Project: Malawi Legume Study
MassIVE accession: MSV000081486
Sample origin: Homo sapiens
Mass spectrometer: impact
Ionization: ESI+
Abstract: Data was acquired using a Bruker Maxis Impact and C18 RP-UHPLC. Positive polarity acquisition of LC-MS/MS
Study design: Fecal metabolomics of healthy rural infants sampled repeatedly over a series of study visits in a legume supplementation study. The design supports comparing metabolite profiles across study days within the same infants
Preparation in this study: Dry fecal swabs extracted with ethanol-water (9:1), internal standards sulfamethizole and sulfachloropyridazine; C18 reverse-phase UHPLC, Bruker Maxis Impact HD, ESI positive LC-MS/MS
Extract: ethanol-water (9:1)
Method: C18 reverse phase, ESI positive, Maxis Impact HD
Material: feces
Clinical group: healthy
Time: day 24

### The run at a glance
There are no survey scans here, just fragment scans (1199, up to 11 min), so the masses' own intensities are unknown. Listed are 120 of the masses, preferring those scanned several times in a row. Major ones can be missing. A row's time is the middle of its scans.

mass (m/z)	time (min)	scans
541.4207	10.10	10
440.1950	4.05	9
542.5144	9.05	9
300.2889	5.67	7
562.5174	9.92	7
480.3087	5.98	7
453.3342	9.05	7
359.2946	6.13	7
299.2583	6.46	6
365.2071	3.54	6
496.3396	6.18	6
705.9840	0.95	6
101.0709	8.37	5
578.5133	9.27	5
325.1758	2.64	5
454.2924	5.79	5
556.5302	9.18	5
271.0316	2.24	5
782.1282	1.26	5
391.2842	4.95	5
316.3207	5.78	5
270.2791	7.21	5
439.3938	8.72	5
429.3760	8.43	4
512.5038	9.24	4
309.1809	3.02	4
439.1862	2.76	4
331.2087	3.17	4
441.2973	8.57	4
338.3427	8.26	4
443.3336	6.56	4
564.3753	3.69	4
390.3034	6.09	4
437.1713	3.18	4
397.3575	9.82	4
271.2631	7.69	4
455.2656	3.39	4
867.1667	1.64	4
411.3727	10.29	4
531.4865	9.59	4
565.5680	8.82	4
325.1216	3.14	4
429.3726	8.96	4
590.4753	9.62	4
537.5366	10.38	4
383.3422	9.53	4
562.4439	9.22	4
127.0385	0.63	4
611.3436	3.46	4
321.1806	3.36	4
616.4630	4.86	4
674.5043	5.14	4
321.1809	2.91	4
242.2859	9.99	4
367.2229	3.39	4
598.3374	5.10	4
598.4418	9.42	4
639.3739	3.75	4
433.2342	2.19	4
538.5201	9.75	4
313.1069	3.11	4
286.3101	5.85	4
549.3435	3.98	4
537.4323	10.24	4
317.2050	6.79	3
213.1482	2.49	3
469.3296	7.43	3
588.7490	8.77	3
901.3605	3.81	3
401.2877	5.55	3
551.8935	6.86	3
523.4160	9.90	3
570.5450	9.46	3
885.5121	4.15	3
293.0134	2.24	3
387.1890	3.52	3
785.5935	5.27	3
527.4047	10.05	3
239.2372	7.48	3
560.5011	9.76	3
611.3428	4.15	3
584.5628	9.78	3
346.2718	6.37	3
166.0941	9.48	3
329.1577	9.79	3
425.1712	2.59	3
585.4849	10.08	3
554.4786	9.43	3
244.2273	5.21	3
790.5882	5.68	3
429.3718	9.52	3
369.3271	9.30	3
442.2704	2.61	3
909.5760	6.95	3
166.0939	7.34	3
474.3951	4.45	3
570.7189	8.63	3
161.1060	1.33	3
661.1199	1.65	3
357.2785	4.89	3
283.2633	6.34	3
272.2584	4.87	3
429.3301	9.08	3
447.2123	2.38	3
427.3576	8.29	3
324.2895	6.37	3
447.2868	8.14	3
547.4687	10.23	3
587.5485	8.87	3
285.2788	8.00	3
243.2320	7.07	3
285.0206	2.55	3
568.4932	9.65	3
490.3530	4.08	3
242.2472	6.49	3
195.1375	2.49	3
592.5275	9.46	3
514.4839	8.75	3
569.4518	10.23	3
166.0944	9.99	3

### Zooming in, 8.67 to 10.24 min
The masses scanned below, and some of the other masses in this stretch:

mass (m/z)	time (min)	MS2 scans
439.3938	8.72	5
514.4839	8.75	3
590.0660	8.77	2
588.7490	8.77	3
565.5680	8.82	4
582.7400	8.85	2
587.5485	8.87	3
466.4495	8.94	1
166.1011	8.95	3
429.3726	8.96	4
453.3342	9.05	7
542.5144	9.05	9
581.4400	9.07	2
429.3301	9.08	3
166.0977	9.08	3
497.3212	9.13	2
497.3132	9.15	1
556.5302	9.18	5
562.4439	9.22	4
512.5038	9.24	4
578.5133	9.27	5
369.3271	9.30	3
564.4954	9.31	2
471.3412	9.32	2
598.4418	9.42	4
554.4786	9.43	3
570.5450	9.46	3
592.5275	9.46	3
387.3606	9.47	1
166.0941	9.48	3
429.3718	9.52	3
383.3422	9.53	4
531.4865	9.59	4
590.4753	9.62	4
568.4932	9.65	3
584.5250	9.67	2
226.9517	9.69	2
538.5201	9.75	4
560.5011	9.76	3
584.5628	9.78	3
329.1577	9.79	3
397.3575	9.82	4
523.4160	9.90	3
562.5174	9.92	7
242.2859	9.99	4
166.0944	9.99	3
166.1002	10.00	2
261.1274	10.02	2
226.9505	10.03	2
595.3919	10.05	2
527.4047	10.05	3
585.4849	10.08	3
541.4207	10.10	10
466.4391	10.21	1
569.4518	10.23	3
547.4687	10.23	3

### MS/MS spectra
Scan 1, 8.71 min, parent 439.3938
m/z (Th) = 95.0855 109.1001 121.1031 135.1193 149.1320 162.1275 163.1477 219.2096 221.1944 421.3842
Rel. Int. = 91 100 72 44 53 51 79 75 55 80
Composition C31H51O+; not identified further.

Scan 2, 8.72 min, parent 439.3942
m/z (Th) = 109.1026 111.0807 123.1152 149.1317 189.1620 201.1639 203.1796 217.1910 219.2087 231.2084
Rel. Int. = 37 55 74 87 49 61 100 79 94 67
Tentative composition C31H51O+. This scan alone may not settle the call.

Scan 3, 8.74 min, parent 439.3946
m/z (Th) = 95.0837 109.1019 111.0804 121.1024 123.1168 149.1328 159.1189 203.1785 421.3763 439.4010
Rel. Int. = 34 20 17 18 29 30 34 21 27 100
By mass alone: 149.1328 C11H17+, 123.1168 C9H15+, 121.1024 C9H13+, 109.1019 C8H13+.

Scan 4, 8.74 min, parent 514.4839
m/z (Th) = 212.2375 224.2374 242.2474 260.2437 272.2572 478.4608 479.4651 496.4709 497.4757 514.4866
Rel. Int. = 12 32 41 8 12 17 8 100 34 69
Tentatively the lipid Cer 31:0;O3 (C31H63NO4, [M+H]+).
Annotated peaks: m/z 514.4866 precursor; m/z 496.4709 C31H62NO3+; m/z 478.4608 C31H60NO2+; m/z 272.2572 C16H34NO2+; m/z 242.2474 C15H32NO+; m/z 224.2374 C15H30N+; m/z 212.2375 C14H30N+

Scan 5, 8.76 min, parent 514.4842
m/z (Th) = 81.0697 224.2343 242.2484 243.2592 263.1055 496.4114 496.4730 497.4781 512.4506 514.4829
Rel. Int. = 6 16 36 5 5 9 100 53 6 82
Tentatively the lipid Cer 31:0;O3 (C31H63NO4, [M+H]+).
Annotated peaks: m/z 514.4829 precursor; m/z 496.4730 C31H62NO3+; m/z 242.2484 C15H32NO+; m/z 81.0697 C6H9+

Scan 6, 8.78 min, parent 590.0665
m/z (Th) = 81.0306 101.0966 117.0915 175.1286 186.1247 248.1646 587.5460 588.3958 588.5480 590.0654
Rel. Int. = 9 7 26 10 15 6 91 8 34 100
Reads as inorganic or metal-containing ion.

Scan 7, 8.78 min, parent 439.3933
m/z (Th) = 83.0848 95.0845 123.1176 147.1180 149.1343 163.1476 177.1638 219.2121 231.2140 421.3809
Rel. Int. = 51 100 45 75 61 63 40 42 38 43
Candidate ion formulas, none certain: C31H51O+, score 0.84; C26H51N2O3+, score 0.13. Under C31H51O+: fragment formulas: 421.3809 C31H49+, 219.2121 C16H27+, 177.1638 C13H21+, 163.1476 C12H19+, 147.1180 C11H15+, 123.1176 C9H15+, 95.0845 C7H11+, 83.0848 C6H11+. Mass differences fit H2O to 421.3809.

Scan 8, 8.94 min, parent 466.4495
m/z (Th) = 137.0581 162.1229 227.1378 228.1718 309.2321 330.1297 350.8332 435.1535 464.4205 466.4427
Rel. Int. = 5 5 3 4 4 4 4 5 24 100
By mass alone: 162.1229 C6H16N3O2+.

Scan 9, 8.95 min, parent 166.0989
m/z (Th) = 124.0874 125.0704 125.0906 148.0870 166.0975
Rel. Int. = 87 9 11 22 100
Ion C8H12N3O+, likely [M+H]+ of C8H11N3O; structure open. Class: Organonitrogen compounds.
Annotated peaks: m/z 166.0975 precursor; m/z 148.0870 C8H10N3+; m/z 125.0704 C6H9N2O+; m/z 124.0874 C6H10N3+
Ranked candidates for C8H11N3O [M+H]+: N-(4,6-dimethylpyrimidin-2-yl)acetamide, CC(=O)Nc1nc(C)cc(C)n1 (0.05); N-(2,5-dimethylpyrimidin-4-yl)acetamide, CC(=O)Nc1nc(C)ncc1C (in silico) (0.05); other (0.90)

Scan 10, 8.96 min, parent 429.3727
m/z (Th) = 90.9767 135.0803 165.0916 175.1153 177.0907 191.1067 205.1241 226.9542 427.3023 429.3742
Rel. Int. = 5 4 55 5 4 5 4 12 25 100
Composition C29H49O2+; not identified further.
Annotated peaks: m/z 429.3742 precursor; m/z 191.1067 C12H15O2+; m/z 177.0907 C11H13O2+; m/z 165.0916 C10H13O2+; m/z 135.0803 C9H11O+

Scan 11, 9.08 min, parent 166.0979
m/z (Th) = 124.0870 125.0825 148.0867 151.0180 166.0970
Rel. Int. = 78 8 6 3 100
Ion C8H12N3O+, likely [M+H]+ of C8H11N3O; structure open.
Annotated peaks: m/z 166.0970 precursor; m/z 148.0867 C8H10N3+; m/z 124.0870 C6H10N3+
Ranked candidates for C8H11N3O [M+H]+: N-(2,4-diaminophenyl)acetamide, CC(=O)Nc1ccc(N)cc1N (0.06); CC(=O)Nc1ccc(C)c(N)n1 (in silico) (0.05); CC(=O)Nc1nc(N)ccc1C (in silico) (0.04); CC(=O)Nc1cc(C)cc(N)n1 (in silico) (0.04); other (0.81)

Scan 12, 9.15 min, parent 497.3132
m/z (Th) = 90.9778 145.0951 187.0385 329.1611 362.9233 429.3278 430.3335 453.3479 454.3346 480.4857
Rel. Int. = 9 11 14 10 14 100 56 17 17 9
No annotation.

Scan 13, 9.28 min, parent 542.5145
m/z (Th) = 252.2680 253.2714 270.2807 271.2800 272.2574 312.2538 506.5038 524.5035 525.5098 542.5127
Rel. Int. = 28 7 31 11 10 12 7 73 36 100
Ion C33H68NO4+, likely [M+H]+ of C33H67NO4; structure open. Class: Sphingolipids.
Annotated peaks: m/z 542.5127 precursor; m/z 524.5035 C33H66NO3+; m/z 272.2574 C16H34NO2+; m/z 270.2807 C17H36NO+; m/z 252.2680 C17H34N+

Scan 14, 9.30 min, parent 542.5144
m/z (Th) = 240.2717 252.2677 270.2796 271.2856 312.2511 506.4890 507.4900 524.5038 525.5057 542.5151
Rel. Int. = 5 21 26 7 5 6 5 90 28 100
Ion C33H68NO4+, likely [M+H]+ of C33H67NO4; structure open. Class: Sphingolipids.
Annotated peaks: m/z 542.5151 precursor; m/z 524.5038 C33H66NO3+; m/z 270.2796 C17H36NO+; m/z 252.2677 C17H34N+

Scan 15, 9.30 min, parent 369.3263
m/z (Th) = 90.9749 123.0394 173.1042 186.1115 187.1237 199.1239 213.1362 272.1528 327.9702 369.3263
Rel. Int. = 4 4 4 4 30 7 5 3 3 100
Tentative composition C25H41N2+.
Annotated peaks: m/z 369.3263 precursor; m/z 199.1239 C13H15N2+; m/z 187.1237 C12H15N2+

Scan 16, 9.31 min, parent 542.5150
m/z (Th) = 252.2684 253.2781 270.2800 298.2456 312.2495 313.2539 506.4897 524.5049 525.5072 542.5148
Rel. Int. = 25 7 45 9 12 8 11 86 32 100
Ion C33H68NO4+, likely [M+H]+ of C33H67NO4; structure open. Class: Sphingolipids.
Annotated peaks: m/z 542.5148 precursor; m/z 524.5049 C33H66NO3+; m/z 506.4897 C33H64NO2+; m/z 270.2800 C17H36NO+; m/z 252.2684 C17H34N+

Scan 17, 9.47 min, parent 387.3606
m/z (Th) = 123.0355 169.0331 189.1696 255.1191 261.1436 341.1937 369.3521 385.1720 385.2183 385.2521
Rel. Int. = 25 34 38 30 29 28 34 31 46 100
Tentative composition C27H47O+. This scan alone may not settle the call.

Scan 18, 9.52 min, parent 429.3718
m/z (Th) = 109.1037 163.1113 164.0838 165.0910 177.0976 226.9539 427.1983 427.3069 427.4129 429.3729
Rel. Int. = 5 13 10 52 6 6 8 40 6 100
Composition C29H49O2+; not identified further.
Annotated peaks: m/z 429.3729 precursor; m/z 165.0910 C10H13O2+; m/z 163.1113 C11H15O+

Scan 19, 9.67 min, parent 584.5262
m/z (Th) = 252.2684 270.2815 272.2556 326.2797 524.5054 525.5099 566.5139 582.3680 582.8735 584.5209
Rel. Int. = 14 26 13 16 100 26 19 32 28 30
Composition C35H70NO5+; not identified further.
Annotated peaks: m/z 584.5209 precursor; m/z 566.5139 C35H68NO4+; m/z 524.5054 C33H66NO3+; m/z 270.2815 C17H36NO+; m/z 252.2684 C17H34N+

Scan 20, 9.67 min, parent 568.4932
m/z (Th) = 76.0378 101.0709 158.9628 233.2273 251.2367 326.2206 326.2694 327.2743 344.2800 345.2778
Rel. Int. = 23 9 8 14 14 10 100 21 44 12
Composition C34H66NO5+; not identified further.
Annotated peaks: m/z 344.2800 C19H38NO4+; m/z 326.2694 C19H36NO3+; m/z 251.2367 C17H31O+; m/z 233.2273 C17H29+

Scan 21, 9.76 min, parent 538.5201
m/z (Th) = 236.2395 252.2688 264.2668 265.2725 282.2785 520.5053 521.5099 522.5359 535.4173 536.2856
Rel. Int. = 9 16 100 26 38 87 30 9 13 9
[M+H]+ of Cer 18:1;O2/16:0, C34H67NO3 (rule-based lipid annotation).
Annotated peaks: m/z 520.5053 C34H66NO2+; m/z 282.2785 C18H36NO+; m/z 264.2668 C18H34N+; m/z 252.2688 C17H34N+

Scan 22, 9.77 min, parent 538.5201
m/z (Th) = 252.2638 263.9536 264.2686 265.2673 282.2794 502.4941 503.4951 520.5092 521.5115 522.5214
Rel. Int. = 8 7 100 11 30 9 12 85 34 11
Level 3: Cer 18:1;O2/16:0 | C34H67NO3 | [M+H]+.
Annotated peaks: m/z 520.5092 C34H66NO2+; m/z 282.2794 C18H36NO+; m/z 264.2686 C18H34N+

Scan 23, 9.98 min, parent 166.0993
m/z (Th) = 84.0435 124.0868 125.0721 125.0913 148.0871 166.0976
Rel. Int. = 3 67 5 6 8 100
Ion C8H12N3O+, likely [M+H]+ of C8H11N3O; structure open. Class: Organonitrogen compounds.
Annotated peaks: m/z 166.0976 precursor; m/z 148.0871 C8H10N3+; m/z 125.0721 C6H9N2O+; m/z 124.0868 C6H10N3+; m/z 84.0435 C4H6NO+
Ranked candidates for C8H11N3O [M+H]+: N-(4,6-dimethylpyrimidin-2-yl)acetamide, CC(=O)Nc1nc(C)cc(C)n1 (0.05); N-(2,5-dimethylpyrimidin-4-yl)acetamide, CC(=O)Nc1nc(C)ncc1C (in silico) (0.05); other (0.90)

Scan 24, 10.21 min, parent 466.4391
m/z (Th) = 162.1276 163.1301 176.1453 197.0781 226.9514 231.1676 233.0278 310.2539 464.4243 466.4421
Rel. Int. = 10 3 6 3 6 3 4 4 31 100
Candidate ion formulas, none certain: C33H56N+, score 0.12. By mass alone: 162.1276 C11H16N+.

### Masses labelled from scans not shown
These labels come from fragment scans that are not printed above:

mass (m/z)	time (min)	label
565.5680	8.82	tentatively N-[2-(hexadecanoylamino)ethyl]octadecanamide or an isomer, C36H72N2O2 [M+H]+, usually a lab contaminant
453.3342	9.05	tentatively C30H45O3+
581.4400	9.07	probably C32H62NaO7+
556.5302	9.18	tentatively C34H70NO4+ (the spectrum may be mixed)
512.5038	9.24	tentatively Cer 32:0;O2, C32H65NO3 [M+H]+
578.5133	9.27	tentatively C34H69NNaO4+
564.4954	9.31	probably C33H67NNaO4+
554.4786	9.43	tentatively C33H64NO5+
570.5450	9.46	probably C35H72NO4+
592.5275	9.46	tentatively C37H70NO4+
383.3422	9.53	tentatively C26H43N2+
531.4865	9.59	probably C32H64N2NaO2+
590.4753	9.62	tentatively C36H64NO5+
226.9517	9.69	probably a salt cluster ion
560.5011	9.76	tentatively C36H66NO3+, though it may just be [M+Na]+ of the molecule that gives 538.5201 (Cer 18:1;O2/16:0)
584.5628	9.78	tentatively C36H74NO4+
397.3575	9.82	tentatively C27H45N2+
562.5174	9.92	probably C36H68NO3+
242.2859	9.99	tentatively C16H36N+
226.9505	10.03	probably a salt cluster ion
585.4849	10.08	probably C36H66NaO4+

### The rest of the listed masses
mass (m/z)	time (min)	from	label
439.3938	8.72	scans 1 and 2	probably C31H51O+
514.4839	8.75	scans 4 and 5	tentatively Cer 31:0;O3, C31H63NO4 [M+H]+
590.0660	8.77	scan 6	probably an inorganic or metal-containing ion
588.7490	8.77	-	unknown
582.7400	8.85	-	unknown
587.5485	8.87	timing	probably [M+Na]+ of the molecule that gives 565.5680 (tentatively N-[2-(hexadecanoylamino)ethyl]octadecanamide or an isomer), usually a lab contaminant
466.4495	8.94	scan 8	unknown
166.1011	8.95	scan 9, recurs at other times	probably C8H11N3O [M+H]+ (perhaps background, or a peak's tail)
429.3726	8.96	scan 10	C29H49O2+
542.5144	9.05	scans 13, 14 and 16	probably C33H67NO4 [M+H]+
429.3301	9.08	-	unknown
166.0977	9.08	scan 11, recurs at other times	probably C8H11N3O [M+H]+ (perhaps background, or a peak's tail)
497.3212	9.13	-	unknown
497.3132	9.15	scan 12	unknown
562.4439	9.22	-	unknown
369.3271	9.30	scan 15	tentatively C25H41N2+
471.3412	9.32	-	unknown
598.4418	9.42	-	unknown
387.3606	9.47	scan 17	tentatively C27H47O+
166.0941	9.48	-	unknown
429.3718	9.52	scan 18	C29H49O2+
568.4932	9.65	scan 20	C34H66NO5+
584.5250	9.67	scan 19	C35H70NO5+
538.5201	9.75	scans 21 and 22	Cer 18:1;O2/16:0, C34H67NO3 [M+H]+
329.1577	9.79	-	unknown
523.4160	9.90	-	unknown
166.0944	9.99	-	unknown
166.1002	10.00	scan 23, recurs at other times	probably C8H11N3O [M+H]+ (perhaps background, or a peak's tail)
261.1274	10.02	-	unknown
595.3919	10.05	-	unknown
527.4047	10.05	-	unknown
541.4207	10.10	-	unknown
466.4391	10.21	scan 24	unknown
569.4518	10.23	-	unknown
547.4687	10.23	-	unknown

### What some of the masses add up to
- At 8.82 min, 2 masses probably come from one molecule, tentatively N-[2-(hexadecanoylamino)ethyl]octadecanamide or an isomer (C36H72N2O2), usually a lab contaminant: 565.5680 [M+H]+ and 587.5485 [M+Na]+.